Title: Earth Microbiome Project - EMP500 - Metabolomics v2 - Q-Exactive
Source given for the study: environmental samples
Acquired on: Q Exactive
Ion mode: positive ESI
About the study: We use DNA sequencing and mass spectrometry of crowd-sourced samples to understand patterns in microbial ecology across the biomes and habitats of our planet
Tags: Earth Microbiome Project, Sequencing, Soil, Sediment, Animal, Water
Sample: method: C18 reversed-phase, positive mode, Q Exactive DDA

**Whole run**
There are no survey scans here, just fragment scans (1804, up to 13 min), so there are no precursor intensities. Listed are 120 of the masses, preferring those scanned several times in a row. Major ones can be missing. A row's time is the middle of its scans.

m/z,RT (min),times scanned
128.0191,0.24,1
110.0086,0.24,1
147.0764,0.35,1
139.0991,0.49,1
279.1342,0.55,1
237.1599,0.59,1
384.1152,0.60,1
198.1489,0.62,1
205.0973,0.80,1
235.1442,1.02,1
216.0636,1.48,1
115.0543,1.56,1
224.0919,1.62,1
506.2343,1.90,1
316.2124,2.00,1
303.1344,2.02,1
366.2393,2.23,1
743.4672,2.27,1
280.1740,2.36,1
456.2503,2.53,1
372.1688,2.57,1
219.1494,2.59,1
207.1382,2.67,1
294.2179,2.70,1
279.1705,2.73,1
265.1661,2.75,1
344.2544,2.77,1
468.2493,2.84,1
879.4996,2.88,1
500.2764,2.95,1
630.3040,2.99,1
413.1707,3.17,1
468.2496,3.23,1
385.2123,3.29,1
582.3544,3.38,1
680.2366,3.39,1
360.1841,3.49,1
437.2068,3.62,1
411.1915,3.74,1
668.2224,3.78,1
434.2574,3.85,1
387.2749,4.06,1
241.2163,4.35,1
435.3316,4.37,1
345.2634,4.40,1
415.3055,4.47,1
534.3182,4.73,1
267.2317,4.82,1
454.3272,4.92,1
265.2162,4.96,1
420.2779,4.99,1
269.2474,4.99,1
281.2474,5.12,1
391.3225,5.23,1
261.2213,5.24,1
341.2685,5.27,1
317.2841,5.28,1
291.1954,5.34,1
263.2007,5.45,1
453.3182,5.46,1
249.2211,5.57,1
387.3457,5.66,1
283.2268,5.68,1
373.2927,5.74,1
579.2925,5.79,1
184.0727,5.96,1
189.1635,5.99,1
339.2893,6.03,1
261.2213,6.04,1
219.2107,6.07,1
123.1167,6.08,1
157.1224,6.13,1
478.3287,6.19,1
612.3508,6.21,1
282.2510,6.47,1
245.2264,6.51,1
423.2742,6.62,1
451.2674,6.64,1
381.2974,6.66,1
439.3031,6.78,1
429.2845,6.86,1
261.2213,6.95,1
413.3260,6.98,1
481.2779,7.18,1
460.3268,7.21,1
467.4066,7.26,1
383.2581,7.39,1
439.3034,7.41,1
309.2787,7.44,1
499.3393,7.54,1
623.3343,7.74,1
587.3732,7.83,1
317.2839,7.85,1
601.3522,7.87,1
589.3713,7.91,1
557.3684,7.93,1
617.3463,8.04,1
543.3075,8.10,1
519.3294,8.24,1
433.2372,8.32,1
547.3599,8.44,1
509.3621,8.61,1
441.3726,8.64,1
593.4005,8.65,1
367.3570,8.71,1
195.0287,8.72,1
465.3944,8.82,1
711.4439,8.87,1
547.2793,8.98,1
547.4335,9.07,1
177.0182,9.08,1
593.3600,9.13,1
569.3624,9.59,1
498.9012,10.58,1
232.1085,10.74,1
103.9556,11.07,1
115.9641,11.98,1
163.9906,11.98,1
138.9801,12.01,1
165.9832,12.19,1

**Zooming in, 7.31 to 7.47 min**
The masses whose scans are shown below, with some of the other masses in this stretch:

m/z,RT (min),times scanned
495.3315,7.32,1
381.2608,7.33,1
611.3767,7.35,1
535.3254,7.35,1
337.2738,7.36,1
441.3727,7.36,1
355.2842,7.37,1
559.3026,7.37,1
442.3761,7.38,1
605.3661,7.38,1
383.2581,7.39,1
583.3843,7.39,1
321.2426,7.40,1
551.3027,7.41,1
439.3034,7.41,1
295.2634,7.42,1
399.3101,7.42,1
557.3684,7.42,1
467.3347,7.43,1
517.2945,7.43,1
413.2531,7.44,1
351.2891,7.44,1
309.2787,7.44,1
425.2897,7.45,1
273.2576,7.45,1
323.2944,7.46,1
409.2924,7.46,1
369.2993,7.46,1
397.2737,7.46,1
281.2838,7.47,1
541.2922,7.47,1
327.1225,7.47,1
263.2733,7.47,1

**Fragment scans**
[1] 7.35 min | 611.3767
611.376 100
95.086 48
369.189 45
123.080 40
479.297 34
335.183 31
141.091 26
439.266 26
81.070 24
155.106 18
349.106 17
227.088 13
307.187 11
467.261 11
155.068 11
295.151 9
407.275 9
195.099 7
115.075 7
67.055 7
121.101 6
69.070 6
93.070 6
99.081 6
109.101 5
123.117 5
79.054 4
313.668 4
Fragments with one fitting formula: 155.106 C9H15O2+, 141.091 C8H13O2+, 123.080 C8H11O+, 95.086 C7H11+, 81.070 C6H9+.

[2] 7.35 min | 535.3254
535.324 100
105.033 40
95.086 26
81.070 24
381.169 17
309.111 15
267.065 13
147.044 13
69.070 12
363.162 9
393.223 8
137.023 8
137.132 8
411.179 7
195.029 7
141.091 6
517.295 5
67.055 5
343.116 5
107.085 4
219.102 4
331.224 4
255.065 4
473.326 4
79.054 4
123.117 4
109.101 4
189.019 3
Assigned ions: 105.033 C7H5O+, 95.086 C7H11+, 81.070 C6H9+. Best ion formula, uncertain: C28H48NaO8+. Confidence 0.53.

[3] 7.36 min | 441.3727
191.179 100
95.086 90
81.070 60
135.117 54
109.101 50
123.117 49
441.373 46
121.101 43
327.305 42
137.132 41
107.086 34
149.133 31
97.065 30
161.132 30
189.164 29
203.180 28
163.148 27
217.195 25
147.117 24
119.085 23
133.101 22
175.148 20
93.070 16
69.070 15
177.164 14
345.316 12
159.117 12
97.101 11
Assigned ions: 191.179 C14H23+, 109.101 C8H13+, 95.086 C7H11+, 81.070 C6H9+. Ion formula C30H49O2+; adduct and structure open. Confidence 1.00. Class: Prenol lipids.
Chance of each structure for C30H48O2 [M+H]+: allobetulone, CC1(C)CCC23CCC4(C)C(CCC5C6(C)CCC(=O)C(C)(C)C6CCC54C)C2C1OC3 0.08 | Betulinaldehyde, C=C(C)C1CCC2(C=O)CCC3(C)C(CCC4C5(C)CCC(O)C(C)(C)C5CCC43C)C12 0.04 | CC1(C)CCC23CCC4(C)C(CCC5C6(C)C(=O)CCC(C)(C)C6CCC54C)C2C1OC3 0.04 | C=C(C=O)C1CCC2(C)CCC3(C)C(CCC4C5(C)CCC(O)C(C)(C)C5CCC43C)C12 0.03 | none of these 0.81

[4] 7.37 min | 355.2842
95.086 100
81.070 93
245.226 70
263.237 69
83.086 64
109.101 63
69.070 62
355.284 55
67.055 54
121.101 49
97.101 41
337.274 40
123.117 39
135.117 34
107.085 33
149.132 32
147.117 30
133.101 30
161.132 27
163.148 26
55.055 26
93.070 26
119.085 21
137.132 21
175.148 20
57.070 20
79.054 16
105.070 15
Neutral losses: H2O to 337.274. Likely formula C21H38O4 ([M+H]+, ion C21H39O4+). Confidence 0.97.

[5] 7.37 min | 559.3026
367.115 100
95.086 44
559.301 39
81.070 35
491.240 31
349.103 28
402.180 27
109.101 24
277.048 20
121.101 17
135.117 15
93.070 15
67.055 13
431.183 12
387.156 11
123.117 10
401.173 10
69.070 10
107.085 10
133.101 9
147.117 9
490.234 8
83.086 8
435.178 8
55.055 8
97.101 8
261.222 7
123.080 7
Neutral losses: C5H8 to 491.240. Fragments with one fitting formula: 109.101 C8H13+, 95.086 C7H11+, 93.070 C7H9+, 81.070 C6H9+, 67.055 C5H7+. Tentative formulas, best first: C33H44NaO6+, score 0.14.

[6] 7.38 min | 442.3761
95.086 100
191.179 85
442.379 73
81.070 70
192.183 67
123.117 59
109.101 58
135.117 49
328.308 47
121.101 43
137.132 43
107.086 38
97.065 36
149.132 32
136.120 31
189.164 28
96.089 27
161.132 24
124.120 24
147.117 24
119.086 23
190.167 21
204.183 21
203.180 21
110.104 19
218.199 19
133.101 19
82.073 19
Ion formula C30H49O2+; adduct and structure open. What was isolated is the M+1 isotope of that ion. Confidence 0.98.

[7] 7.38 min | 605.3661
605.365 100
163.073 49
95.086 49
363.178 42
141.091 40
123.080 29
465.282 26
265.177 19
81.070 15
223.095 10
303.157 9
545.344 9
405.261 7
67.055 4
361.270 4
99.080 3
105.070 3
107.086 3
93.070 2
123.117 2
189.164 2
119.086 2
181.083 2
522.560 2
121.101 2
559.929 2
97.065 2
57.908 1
Neutral losses: C2H4O2 to 545.344. Likely formula C29H58O10 ([M+K]+, ion C29H58KO10+). This ion alone may not settle the call. Confidence 0.82.

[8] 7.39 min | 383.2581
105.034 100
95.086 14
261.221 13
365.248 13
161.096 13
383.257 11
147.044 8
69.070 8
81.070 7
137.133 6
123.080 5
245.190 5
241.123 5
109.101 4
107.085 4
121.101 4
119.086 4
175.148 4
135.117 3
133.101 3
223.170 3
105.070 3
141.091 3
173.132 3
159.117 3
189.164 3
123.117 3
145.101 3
Fragments: 105.034 C7H5O+, 95.086 C7H11+. Ion formula C25H35O3+; adduct and structure open. Confidence 0.99.

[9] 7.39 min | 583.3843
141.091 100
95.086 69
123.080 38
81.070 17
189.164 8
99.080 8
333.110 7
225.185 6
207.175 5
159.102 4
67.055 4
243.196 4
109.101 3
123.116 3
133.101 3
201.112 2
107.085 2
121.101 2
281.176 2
Fragment formulas: 141.091 C8H13O2+, 123.080 C8H11O+, 95.086 C7H11+, 81.070 C6H9+. Likely formula C32H54O9 ([M+H]+, ion C32H55O9+). Confidence 0.78.

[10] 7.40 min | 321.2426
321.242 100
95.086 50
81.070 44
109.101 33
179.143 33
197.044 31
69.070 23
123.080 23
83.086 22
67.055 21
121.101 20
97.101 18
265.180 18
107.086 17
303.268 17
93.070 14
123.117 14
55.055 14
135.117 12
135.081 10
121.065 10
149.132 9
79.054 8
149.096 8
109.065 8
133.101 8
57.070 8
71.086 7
Ion formula C20H33O3+; adduct and structure open. Confidence 1.00.

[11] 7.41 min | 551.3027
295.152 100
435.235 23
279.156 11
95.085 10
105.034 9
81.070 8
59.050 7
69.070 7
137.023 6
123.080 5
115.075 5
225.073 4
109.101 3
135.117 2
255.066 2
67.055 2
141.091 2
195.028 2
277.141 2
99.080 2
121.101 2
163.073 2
Fragments with one fitting formula: 123.080 C8H11O+, 95.085 C7H11+, 81.070 C6H9+, 69.070 C5H9+, 59.050 C3H7O+.

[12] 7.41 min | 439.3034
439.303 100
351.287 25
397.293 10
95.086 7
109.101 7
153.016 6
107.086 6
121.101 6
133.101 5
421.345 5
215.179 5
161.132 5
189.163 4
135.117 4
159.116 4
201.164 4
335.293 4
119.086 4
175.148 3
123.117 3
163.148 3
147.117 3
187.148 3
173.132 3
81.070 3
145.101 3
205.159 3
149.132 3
Neutral losses: C2H2O to 397.293. Fragments with one fitting formula: 161.132 C12H17+, 133.101 C10H13+, 109.101 C8H13+, 107.086 C8H11+, 95.086 C7H11+. Tentative formulas, best first: C23H44NaO6+, score 0.08.

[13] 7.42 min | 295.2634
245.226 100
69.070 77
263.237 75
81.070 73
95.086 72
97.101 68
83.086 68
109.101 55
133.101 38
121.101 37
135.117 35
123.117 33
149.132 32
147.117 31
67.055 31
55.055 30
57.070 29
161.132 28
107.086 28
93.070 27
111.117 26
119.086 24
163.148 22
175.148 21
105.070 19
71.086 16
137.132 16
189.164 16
Neutral losses: CH4O to 263.237. Assigned product ions: 263.237 C18H31O+, 245.226 C18H29+, 97.101 C7H13+, 95.086 C7H11+, 81.070 C6H9+, 69.070 C5H9+. A weak lead: FA 18:1;O methyl ester, C19H36O3, [M+H-H2O]+. Confidence 0.66.

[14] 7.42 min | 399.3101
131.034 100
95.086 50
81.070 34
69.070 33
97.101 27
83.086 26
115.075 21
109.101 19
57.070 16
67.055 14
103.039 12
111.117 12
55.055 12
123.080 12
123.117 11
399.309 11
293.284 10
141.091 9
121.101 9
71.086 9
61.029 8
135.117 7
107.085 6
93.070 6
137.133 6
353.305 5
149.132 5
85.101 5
Fragments: 131.034 C5H7O4+, 95.086 C7H11+. Best ion formula, uncertain: C23H43O5+. Confidence 0.53.

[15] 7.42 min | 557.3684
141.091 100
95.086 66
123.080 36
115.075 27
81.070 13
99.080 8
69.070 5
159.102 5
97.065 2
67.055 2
Tentative formulas, best first: C30H53O9+, score 0.90. If C30H53O9+: assigned ions: 141.091 C8H13O2+, 123.080 C8H11O+, 115.075 C6H11O2+, 99.080 C6H11O+, 95.086 C7H11+, 81.070 C6H9+.

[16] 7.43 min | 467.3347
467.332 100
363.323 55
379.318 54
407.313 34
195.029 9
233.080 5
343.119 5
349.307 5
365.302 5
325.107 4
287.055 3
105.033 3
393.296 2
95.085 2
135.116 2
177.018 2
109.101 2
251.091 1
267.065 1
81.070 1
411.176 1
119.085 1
Neutral losses: C2H4O2 to 407.313. Assigned product ions: 379.318 C22H44NaO3+, 363.323 C22H44NaO2+. Likely formula C25H48O6 ([M+Na]+, ion C25H48NaO6+). Confidence 0.85.

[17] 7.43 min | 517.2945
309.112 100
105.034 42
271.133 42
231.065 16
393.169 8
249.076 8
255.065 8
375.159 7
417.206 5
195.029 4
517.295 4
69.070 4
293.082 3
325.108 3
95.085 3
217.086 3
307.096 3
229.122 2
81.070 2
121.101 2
Likely formula C33H40O5 ([M+H]+, ion C33H41O5+). Confidence 0.80.

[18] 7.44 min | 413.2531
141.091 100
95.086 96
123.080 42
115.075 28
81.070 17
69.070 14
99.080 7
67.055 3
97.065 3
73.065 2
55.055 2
Fragments: 141.091 C8H13O2+, 123.080 C8H11O+, 95.086 C7H11+. Ion formula C22H37O7+; adduct and structure open. Confidence 0.93.

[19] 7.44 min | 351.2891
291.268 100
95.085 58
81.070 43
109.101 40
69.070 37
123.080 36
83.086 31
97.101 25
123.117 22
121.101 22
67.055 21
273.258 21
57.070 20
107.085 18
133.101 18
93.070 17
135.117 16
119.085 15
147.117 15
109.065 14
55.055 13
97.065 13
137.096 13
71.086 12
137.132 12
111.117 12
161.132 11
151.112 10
Ion formula C22H39O3+; adduct and structure open. Confidence 1.00. Class: Glycerolipids.

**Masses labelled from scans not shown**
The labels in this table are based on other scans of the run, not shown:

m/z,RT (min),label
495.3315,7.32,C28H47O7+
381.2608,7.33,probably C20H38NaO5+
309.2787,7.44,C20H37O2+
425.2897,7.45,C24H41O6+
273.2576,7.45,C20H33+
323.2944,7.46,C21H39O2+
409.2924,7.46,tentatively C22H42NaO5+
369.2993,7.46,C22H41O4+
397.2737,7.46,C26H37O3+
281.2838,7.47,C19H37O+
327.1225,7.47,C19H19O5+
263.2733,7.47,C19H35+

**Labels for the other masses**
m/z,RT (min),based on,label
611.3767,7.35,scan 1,no label
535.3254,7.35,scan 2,tentatively C28H48NaO8+
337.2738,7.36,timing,probably [M+H-H2O]+ of the molecule that gives 355.2842 (C21H38O4)
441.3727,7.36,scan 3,C30H49O2+
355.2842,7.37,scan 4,probably C21H38O4 [M+H]+
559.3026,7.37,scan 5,no label
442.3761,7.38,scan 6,perhaps an isotope peak of C30H49O2+
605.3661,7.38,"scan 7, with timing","probably C29H58O10 [M+K]+, though it may just be [M+Na]+ of the molecule that gives 583.3843 (C32H54O9)"
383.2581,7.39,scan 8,C25H35O3+
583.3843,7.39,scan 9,probably C32H54O9 [M+H]+
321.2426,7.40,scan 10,C20H33O3+
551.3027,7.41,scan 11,no label
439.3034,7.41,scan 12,no label
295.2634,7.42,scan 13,"tentatively FA 18:1;O methyl ester, C19H36O3 [M+H-H2O]+"
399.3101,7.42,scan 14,tentatively C23H43O5+
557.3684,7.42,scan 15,no label
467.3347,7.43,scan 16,probably C25H48O6 [M+Na]+
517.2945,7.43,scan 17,probably C33H40O5 [M+H]+
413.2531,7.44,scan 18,C22H37O7+
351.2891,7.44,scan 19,C22H39O3+
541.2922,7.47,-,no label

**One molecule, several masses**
- At 7.37 min, 2 masses probably come from one molecule, C21H38O4: 355.2842 [M+H]+ and 337.2738 [M+H-H2O]+.